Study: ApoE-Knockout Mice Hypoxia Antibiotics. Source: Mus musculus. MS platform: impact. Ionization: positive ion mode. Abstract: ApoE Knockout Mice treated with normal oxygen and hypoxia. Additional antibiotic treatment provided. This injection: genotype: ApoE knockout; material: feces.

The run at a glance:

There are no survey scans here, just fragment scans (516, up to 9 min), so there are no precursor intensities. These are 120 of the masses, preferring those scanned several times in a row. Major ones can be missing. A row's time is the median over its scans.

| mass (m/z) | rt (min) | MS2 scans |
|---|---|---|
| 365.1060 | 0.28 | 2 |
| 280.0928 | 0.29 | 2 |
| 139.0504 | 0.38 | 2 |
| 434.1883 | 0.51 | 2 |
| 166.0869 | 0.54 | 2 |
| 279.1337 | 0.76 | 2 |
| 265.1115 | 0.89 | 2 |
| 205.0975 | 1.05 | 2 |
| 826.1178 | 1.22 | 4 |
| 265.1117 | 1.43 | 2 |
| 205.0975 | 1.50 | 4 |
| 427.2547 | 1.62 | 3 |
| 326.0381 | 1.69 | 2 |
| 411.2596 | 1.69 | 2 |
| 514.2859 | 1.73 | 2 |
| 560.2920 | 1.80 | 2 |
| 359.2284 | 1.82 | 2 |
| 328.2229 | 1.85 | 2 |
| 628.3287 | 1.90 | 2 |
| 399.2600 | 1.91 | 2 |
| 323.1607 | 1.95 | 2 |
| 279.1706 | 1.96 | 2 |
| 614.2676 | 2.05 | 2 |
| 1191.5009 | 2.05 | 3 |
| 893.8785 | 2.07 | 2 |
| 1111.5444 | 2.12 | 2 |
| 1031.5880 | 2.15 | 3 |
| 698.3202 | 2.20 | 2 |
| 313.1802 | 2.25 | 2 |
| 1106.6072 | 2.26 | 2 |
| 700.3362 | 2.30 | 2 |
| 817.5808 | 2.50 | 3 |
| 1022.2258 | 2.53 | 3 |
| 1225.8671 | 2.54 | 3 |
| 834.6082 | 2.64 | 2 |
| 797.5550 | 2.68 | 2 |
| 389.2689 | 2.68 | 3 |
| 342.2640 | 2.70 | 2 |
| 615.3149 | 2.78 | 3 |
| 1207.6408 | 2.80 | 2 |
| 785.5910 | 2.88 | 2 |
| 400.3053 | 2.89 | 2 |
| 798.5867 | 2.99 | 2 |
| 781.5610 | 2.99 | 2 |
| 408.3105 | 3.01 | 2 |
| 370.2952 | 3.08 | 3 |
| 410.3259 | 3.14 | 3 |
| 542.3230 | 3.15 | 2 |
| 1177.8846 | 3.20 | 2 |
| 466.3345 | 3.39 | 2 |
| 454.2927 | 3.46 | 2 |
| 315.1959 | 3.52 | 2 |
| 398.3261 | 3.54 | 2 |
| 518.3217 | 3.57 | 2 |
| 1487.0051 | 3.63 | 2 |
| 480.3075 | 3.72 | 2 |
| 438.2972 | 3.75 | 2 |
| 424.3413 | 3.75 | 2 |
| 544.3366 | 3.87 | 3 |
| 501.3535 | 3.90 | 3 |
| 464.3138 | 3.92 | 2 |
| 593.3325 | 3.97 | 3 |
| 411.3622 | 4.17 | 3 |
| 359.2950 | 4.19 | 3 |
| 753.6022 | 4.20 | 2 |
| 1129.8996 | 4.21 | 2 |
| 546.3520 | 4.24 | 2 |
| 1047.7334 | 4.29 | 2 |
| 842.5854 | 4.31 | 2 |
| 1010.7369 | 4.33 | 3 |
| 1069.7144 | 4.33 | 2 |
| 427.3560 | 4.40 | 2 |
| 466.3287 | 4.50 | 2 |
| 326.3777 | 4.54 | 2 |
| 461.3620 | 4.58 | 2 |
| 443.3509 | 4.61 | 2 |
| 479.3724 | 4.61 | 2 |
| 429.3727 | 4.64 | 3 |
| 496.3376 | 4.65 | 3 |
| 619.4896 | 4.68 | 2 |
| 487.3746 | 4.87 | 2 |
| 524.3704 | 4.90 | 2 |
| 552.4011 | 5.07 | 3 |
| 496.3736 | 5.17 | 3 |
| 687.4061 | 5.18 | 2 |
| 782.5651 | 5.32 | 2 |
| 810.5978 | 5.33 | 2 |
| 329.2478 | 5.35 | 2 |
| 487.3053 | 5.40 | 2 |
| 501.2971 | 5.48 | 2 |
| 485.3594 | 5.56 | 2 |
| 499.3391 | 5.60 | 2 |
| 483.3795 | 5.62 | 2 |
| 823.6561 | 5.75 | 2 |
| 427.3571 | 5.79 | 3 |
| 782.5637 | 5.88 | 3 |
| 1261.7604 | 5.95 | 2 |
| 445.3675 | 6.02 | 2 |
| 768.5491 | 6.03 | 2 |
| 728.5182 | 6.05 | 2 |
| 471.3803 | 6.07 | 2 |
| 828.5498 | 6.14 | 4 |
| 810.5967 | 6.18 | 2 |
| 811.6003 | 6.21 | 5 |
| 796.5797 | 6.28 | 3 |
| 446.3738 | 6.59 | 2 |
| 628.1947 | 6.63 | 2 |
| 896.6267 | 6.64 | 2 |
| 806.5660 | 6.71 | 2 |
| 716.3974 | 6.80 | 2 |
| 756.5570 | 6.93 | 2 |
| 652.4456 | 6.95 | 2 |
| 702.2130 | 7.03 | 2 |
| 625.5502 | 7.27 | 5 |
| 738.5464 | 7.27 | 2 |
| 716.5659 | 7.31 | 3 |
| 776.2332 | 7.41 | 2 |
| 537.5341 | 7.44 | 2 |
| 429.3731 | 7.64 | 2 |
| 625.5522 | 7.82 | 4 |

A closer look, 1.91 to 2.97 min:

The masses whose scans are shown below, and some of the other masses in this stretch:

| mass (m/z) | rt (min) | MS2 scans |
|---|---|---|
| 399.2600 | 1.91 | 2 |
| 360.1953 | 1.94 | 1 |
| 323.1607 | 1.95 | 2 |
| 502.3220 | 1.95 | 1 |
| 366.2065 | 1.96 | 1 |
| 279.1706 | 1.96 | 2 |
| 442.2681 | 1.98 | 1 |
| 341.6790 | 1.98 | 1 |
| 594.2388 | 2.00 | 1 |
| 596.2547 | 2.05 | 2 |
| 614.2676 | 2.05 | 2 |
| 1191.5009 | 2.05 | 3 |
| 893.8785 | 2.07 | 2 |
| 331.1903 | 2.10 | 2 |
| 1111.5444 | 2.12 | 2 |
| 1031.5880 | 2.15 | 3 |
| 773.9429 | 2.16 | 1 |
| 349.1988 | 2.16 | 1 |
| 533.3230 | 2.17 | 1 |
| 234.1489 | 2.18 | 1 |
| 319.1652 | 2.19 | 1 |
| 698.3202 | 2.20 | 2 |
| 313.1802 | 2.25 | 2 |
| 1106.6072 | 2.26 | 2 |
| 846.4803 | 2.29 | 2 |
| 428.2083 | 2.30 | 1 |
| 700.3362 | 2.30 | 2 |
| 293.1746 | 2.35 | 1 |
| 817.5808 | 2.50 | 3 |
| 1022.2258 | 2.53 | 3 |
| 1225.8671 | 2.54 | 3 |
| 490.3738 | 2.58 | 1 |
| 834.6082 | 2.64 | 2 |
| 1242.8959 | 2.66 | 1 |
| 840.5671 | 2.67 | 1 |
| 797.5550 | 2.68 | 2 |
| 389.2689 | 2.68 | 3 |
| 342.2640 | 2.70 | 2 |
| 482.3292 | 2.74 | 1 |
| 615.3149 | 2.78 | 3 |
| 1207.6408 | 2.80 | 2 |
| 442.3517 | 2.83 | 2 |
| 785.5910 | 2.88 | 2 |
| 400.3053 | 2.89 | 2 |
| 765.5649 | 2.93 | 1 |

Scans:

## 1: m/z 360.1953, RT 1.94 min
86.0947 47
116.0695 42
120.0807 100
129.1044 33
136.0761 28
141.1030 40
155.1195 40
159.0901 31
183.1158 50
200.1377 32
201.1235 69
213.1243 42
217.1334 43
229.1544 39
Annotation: Best ion formula, uncertain: C16H30N3O4S+. A better scan would help confirm this. Estimated probability 0.71.
Assigned peaks:
120.0807 C8H10N+
136.0761 C8H10NO+
141.1030 C7H13N2O+
183.1158 C14H15+
201.1235 C9H17N2O3+
213.1243 C10H17N2O3+
217.1334 C13H17N2O+
229.1544 C11H21N2O3+

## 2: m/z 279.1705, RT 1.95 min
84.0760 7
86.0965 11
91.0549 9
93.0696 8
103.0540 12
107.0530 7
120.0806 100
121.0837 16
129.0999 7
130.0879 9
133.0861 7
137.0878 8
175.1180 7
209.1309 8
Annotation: [M+H]+ of C15H22N2O3; a weak lead is Phenylalanylisoleucine, CCC(C)C(NC(=O)C(N)Cc1ccccc1)C(=O)O or something close to it. Estimated probability 0.59.
Assigned peaks:
86.0965 C5H12N+
91.0549 C7H7+
93.0696 C7H9+
103.0540 C8H7+
120.0806 C8H10N+

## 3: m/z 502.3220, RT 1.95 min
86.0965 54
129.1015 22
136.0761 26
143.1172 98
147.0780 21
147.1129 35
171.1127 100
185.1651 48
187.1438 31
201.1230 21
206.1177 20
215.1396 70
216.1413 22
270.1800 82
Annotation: Best ion formula, uncertain: C23H44N5O7+. A better scan would help confirm this. Estimated probability 0.73.
Assigned peaks:
86.0965 C5H12N+
129.1015 C6H13N2O+
136.0761 C8H10NO+
143.1172 C7H15N2O+
147.1129 C6H15N2O2+
171.1127 C8H15N2O2+
185.1651 C10H21N2O+
187.1438 C9H19N2O2+
201.1230 C9H17N2O3+
206.1177 C12H16NO2+
215.1396 C10H19N2O3+
270.1800 C13H24N3O3+

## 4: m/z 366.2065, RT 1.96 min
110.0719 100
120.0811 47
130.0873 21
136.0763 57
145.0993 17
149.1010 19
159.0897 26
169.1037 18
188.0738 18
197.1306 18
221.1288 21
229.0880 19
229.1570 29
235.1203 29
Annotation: Fragments with one fitting formula: 136.0763 C8H10NO+, 130.0873 C6H12NO2+, 120.0811 C8H10N+. Commonly read as 136.0763 (tyrosine immonium), 120.0811 (phenylalanine immonium), though other structures fit.

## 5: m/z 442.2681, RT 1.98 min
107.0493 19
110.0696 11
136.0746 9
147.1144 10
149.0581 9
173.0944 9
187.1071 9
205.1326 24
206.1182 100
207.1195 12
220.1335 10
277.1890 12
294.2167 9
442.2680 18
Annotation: Likely formula C25H35N3O4 ([M+H]+, ion C25H36N3O4+). Estimated probability 0.80.
Assigned peaks:
107.0493 C7H7O+
136.0746 C8H10NO+
187.1071 C8H15N2O3+
205.1326 C12H17N2O+
206.1182 C12H16NO2+
220.1335 C13H18NO2+
294.2167 C16H28N3O2+
442.2680 C25H36N3O4+ (precursor)
Ranked candidates for C25H35N3O4 [M+H]+:
NCCCCN(CCCNC(=O)CCc1ccc(O)cc1)C(=O)CCc1ccc(O)cc1 (in silico): 13%
O=C(CCc1ccc(O)cc1)NCCCCNCCCNC(=O)CCc1ccc(O)cc1 (in silico): 5%
not listed: 82%

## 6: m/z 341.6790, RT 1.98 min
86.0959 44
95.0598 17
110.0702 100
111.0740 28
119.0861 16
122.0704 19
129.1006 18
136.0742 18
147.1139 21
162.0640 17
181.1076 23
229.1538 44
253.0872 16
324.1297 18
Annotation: Fragments with one fitting formula: 119.0861 C9H11+, 86.0959 C5H12N+. Commonly read as 86.0959 (leucine or isoleucine immonium), though other structures fit.

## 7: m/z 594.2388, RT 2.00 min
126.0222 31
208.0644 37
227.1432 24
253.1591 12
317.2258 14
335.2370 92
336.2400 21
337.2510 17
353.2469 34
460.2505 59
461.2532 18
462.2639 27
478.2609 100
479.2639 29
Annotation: Likely formula C26H43NO10S2 ([M+H]+, ion C26H44NO10S2+). Estimated probability 0.86. Class: Steroids and steroid derivatives.
Assigned peaks:
126.0222 C2H8NO3S+
208.0644 C7H14NO4S+
227.1432 C16H19O+
253.1591 C18H21O+
317.2258 C24H29+
335.2370 C24H31O+
337.2510 C24H33O+
353.2469 C24H33O2+
460.2505 C23H40O7S+•
Ranked candidates for C26H43NO10S2 [M+H]+:
CC(CCC(=O)NCCS(=O)(=O)O)C1CCC2C3C(=O)CC4CC(OS(=O)(=O)O)CCC4(C)C3CC(O)C12C (in silico): 4%
CC(CCC(=O)NCCS(=O)(=O)O)C1CCC2C3C(OS(=O)(=O)O)CC4CC(=O)CCC4(C)C3CC(O)C12C (in silico): 3%
CC(CCC(=O)NCCS(=O)(=O)O)C1CCC2C3C(O)CC4CC(=O)CCC4(C)C3CC(OS(=O)(=O)O)C12C (in silico): 3%
not listed: 90%

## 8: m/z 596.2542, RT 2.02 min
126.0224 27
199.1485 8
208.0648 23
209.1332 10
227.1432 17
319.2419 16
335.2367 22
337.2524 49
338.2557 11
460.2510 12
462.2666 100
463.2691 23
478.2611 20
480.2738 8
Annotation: [M+H]+ of C26H45NO10S2; a weak lead is 3-Sulfocholyltaurine, CC(CCC(=O)NCCS(=O)(=O)O)C1CCC2C3C(O)CC4CC(OS(=O)(=O)O)CCC4(C)C3CC(O)C12C or something close to it. Estimated probability 0.52. Class: Steroids and steroid derivatives.
Assigned peaks:
126.0224 C2H8NO3S+
199.1485 C15H19+
208.0648 C7H14NO4S+
209.1332 C16H17+
227.1432 C16H19O+
319.2419 C24H31+
335.2367 C24H31O+
337.2524 C24H33O+
460.2510 C23H40O7S+•
Ranked candidates for C26H45NO10S2 [M+H]+:
3-Sulfocholyltaurine, CC(CCC(=O)NCCS(=O)(=O)O)C1CCC2C3C(O)CC4CC(OS(=O)(=O)O)CCC4(C)C3CC(O)C12C: 40%
CC(CCC(=O)NCCS(=O)(=O)O)C1CCC2C3C(OS(=O)(=O)O)CC4CC(O)CCC4(C)C3CC(O)C12C: 13%
CC(CCC(=O)NCCS(=O)(=O)O)C1CCC2C3C(OS(=O)(=O)O)C(O)C4CC(O)CCC4(C)C3CCC12C: 6%
not listed: 41%

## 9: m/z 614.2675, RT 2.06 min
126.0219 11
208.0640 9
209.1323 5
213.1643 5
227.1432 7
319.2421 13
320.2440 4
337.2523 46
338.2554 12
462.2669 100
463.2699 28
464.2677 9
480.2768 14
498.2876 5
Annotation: Best ion formula, uncertain: C26H48NO11S2+. Another ion of the same compound would help confirm this. Estimated probability 0.80.
Assigned peaks:
126.0219 C2H8NO3S+
208.0640 C7H14NO4S+
209.1323 C16H17+
213.1643 C16H21+
227.1432 C16H19O+
319.2421 C24H31+
337.2523 C24H33O+
462.2669 C22H40NO9+

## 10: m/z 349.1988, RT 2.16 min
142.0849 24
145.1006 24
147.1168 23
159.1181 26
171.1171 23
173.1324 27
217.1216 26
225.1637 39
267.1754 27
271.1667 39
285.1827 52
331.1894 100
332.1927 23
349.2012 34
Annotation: Best ion formula, uncertain: C20H29O5+.

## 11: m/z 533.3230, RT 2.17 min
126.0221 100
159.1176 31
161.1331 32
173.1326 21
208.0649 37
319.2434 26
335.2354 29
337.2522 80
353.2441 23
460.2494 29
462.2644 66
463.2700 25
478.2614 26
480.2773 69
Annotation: [M+NH4]+ of C26H45NO7S; probably taurohyocholic acid, CC(CCC(=O)NCCS(=O)(=O)O)C1CCC2C3C(O)C(O)C4CC(O)CCC4(C)C3CCC12C or a near isomer. Estimated probability 0.74.
Assigned peaks:
126.0221 C2H8NO3S+
159.1176 C12H15+
161.1331 C12H17+
173.1326 C13H17+
208.0649 C7H14NO4S+
353.2441 C19H33N2O4+
460.2494 C23H40O7S+•
480.2773 C26H42NO5S+
Ranked candidates for C26H45NO7S [M+NH4]+:
taurohyocholic acid, CC(CCC(=O)NCCS(=O)(=O)O)C1CCC2C3C(O)C(O)C4CC(O)CCC4(C)C3CCC12C: 40%
CC(CCC(=O)NCCS(=O)(=O)O)C1CCC2C3(O)CCC4CC(O)CCC4(C)C3CC(O)C12C: 12%
CC(CCC(=O)NCCS(=O)(=O)O)C1CCC2(O)C3C(O)CC4CC(O)CCC4(C)C3CCC12C: 8%
not listed: 40%

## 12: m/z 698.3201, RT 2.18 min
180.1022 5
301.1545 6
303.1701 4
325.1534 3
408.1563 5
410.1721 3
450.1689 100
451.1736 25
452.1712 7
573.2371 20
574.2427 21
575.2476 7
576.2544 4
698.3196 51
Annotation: Likely formula C35H47N5O8S ([M+H]+, ion C35H48N5O8S+). Estimated probability 0.74.
Assigned peaks:
180.1022 C10H14NO2+
303.1701 C17H23N2O3+
573.2371 C28H37N4O7S+
574.2427 C33H36NO8+
698.3196 C35H48N5O8S+ (precursor)
Ranked candidates for C35H47N5O8S [M+H]+:
C=CC1=C(C)C(Cc2[nH]c(Cc3[nH]c(CC4NC(=O)C(CC)=C4C)c(C)c3CCC(=O)O)c(CCC(=O)NCCS(=O)(=O)O)c2C)NC1=O (in silico): 15%
not listed: 85%

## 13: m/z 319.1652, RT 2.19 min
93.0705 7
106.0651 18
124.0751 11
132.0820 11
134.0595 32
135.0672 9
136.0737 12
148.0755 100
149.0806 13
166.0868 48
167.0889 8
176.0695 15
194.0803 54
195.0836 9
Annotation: Likely formula C17H22N2O4 ([M+H]+, ion C17H23N2O4+). Estimated probability 0.85.
Assigned peaks:
93.0705 C7H9+
106.0651 C7H8N+
124.0751 C7H10NO+
132.0820 C9H10N+
134.0595 C8H8NO+
148.0755 C9H10NO+
166.0868 C9H12NO2+
176.0695 C10H10NO2+
194.0803 C10H12NO3+

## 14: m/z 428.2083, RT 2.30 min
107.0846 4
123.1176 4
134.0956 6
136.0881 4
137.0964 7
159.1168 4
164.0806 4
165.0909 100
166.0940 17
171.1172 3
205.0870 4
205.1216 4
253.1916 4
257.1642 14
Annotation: Likely formula C21H33NO6S ([M+H]+, ion C21H34NO6S+). Estimated probability 0.76.
Assigned peaks:
107.0846 C8H11+
134.0956 C9H12N+
137.0964 C9H13O+
165.0909 C10H13O2+
205.1216 C13H17O2+
Ranked candidates for C21H33NO6S [M+H]+:
Cc1c(C)c2c(c(C)c1O)CCC(C)(CCCC(C)C(=O)NCCS(=O)(=O)O)O2 (in silico): 13%
not listed: 87%

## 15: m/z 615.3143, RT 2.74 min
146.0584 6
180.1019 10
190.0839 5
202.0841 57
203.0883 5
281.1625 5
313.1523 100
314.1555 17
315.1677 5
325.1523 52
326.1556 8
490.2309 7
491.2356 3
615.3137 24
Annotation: [M+Na]+ of C33H44N4O6, probably Urobilinogen, CCC1=C(C)C(Cc2[nH]c(Cc3[nH]c(CC4NC(=O)C(C)=C4CC)c(C)c3CCC(=O)O)c(CCC(=O)O)c2C)NC1=O. Estimated probability 0.72.
Assigned peaks:
146.0584 C7H9NNaO+
180.1019 C10H14NO2+
190.0839 C9H13NNaO2+
202.0841 C10H13NNaO2+
615.3137 C33H44N4NaO6+ (precursor)
Ranked candidates for C33H44N4O6 [M+Na]+:
Urobilinogen, CCC1=C(C)C(Cc2[nH]c(Cc3[nH]c(CC4NC(=O)C(C)=C4CC)c(C)c3CCC(=O)O)c(CCC(=O)O)c2C)NC1=O: 72%
CCC1=C(C)C(Cc2[nH]c(Cc3[nH]c(CC4NC(=O)C(CC)=C4C)c(C)c3CCC(=O)O)c(CCC(=O)O)c2C)NC1=O: 8%
not listed: 20%

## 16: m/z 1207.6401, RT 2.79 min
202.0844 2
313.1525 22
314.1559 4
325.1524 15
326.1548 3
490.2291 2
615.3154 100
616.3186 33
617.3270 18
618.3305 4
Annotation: Appears at about the same time as scan 15, and together they fit one molecule, C33H44N4O6, as [M+Na]+ there and [2M+Na]+ here. The ion is then C66H88N8NaO12+.

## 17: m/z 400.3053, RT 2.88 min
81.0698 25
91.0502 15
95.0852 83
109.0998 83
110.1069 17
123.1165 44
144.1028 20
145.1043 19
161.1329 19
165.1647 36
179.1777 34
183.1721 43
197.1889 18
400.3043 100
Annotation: Best ion formula, uncertain: C22H42NO5+.

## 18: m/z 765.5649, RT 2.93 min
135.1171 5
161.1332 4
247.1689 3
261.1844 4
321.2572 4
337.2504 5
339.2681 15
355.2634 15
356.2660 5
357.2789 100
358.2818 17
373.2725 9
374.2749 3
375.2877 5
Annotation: Best ion formula, uncertain: C48H77O7+. Estimated probability 0.90. Class: Steroids and steroid derivatives. A better scan would help confirm this.
Assigned peaks:
135.1171 C10H15+
321.2572 C24H33+
337.2504 C24H33O+
339.2681 C24H35O+
355.2634 C24H35O2+
357.2789 C24H37O2+
373.2725 C24H37O3+
375.2877 C24H39O3+

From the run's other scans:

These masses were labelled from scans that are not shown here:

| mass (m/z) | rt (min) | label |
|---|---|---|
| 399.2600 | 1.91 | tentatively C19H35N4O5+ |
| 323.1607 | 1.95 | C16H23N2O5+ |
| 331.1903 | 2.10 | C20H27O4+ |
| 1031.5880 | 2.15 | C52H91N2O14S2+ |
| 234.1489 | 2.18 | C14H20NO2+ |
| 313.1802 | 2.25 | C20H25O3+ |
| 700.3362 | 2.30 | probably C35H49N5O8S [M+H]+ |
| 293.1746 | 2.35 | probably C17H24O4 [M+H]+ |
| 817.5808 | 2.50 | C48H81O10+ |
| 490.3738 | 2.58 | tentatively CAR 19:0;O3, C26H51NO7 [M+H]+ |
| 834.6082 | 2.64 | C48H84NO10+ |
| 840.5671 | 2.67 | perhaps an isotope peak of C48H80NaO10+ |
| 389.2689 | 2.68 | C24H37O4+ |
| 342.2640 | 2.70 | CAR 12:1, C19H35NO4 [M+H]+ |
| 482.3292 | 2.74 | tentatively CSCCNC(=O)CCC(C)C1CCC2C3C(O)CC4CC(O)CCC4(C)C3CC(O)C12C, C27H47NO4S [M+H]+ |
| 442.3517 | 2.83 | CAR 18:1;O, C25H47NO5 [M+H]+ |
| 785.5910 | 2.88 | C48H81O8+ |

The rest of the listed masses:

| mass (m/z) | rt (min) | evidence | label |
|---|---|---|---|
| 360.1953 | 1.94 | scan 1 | tentatively C16H30N3O4S+ |
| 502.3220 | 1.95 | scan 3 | tentatively C23H44N5O7+ |
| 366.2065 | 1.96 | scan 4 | not assigned |
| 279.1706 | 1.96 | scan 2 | tentatively Phenylalanylisoleucine or an isomer, C15H22N2O3 [M+H]+ |
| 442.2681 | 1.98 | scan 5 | probably C25H35N3O4 [M+H]+ |
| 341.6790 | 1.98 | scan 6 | not assigned |
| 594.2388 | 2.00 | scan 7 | probably C26H43NO10S2 [M+H]+ |
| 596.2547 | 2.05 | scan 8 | tentatively 3-Sulfocholyltaurine or an isomer, C26H45NO10S2 [M+H]+ |
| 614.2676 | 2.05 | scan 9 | tentatively C26H48NO11S2+ |
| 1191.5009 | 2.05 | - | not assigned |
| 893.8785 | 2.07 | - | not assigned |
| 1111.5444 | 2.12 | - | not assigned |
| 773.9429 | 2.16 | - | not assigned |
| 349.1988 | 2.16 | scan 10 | tentatively C20H29O5+ |
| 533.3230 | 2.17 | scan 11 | likely taurohyocholic acid or an isomer, C26H45NO7S [M+NH4]+ |
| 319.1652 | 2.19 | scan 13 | probably C17H22N2O4 [M+H]+ |
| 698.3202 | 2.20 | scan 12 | probably C35H47N5O8S [M+H]+ |
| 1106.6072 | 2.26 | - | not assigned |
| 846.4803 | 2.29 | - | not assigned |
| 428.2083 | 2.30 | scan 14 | probably C21H33NO6S [M+H]+ |
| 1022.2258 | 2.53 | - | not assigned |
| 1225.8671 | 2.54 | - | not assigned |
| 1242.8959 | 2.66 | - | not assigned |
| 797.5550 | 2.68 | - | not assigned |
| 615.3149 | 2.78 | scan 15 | likely Urobilinogen, C33H44N4O6 [M+Na]+ |
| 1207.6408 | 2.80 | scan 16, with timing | probably [2M+Na]+ of the molecule that gives 615.3149 (likely Urobilinogen) |
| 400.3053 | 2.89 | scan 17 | tentatively C22H42NO5+ |
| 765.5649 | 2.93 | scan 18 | tentatively C48H77O7+ |

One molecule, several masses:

- At 2.78 min, 2 masses probably come from one molecule, likely Urobilinogen (C33H44N4O6): 615.3149 [M+Na]+ and 1207.6408 [2M+Na]+.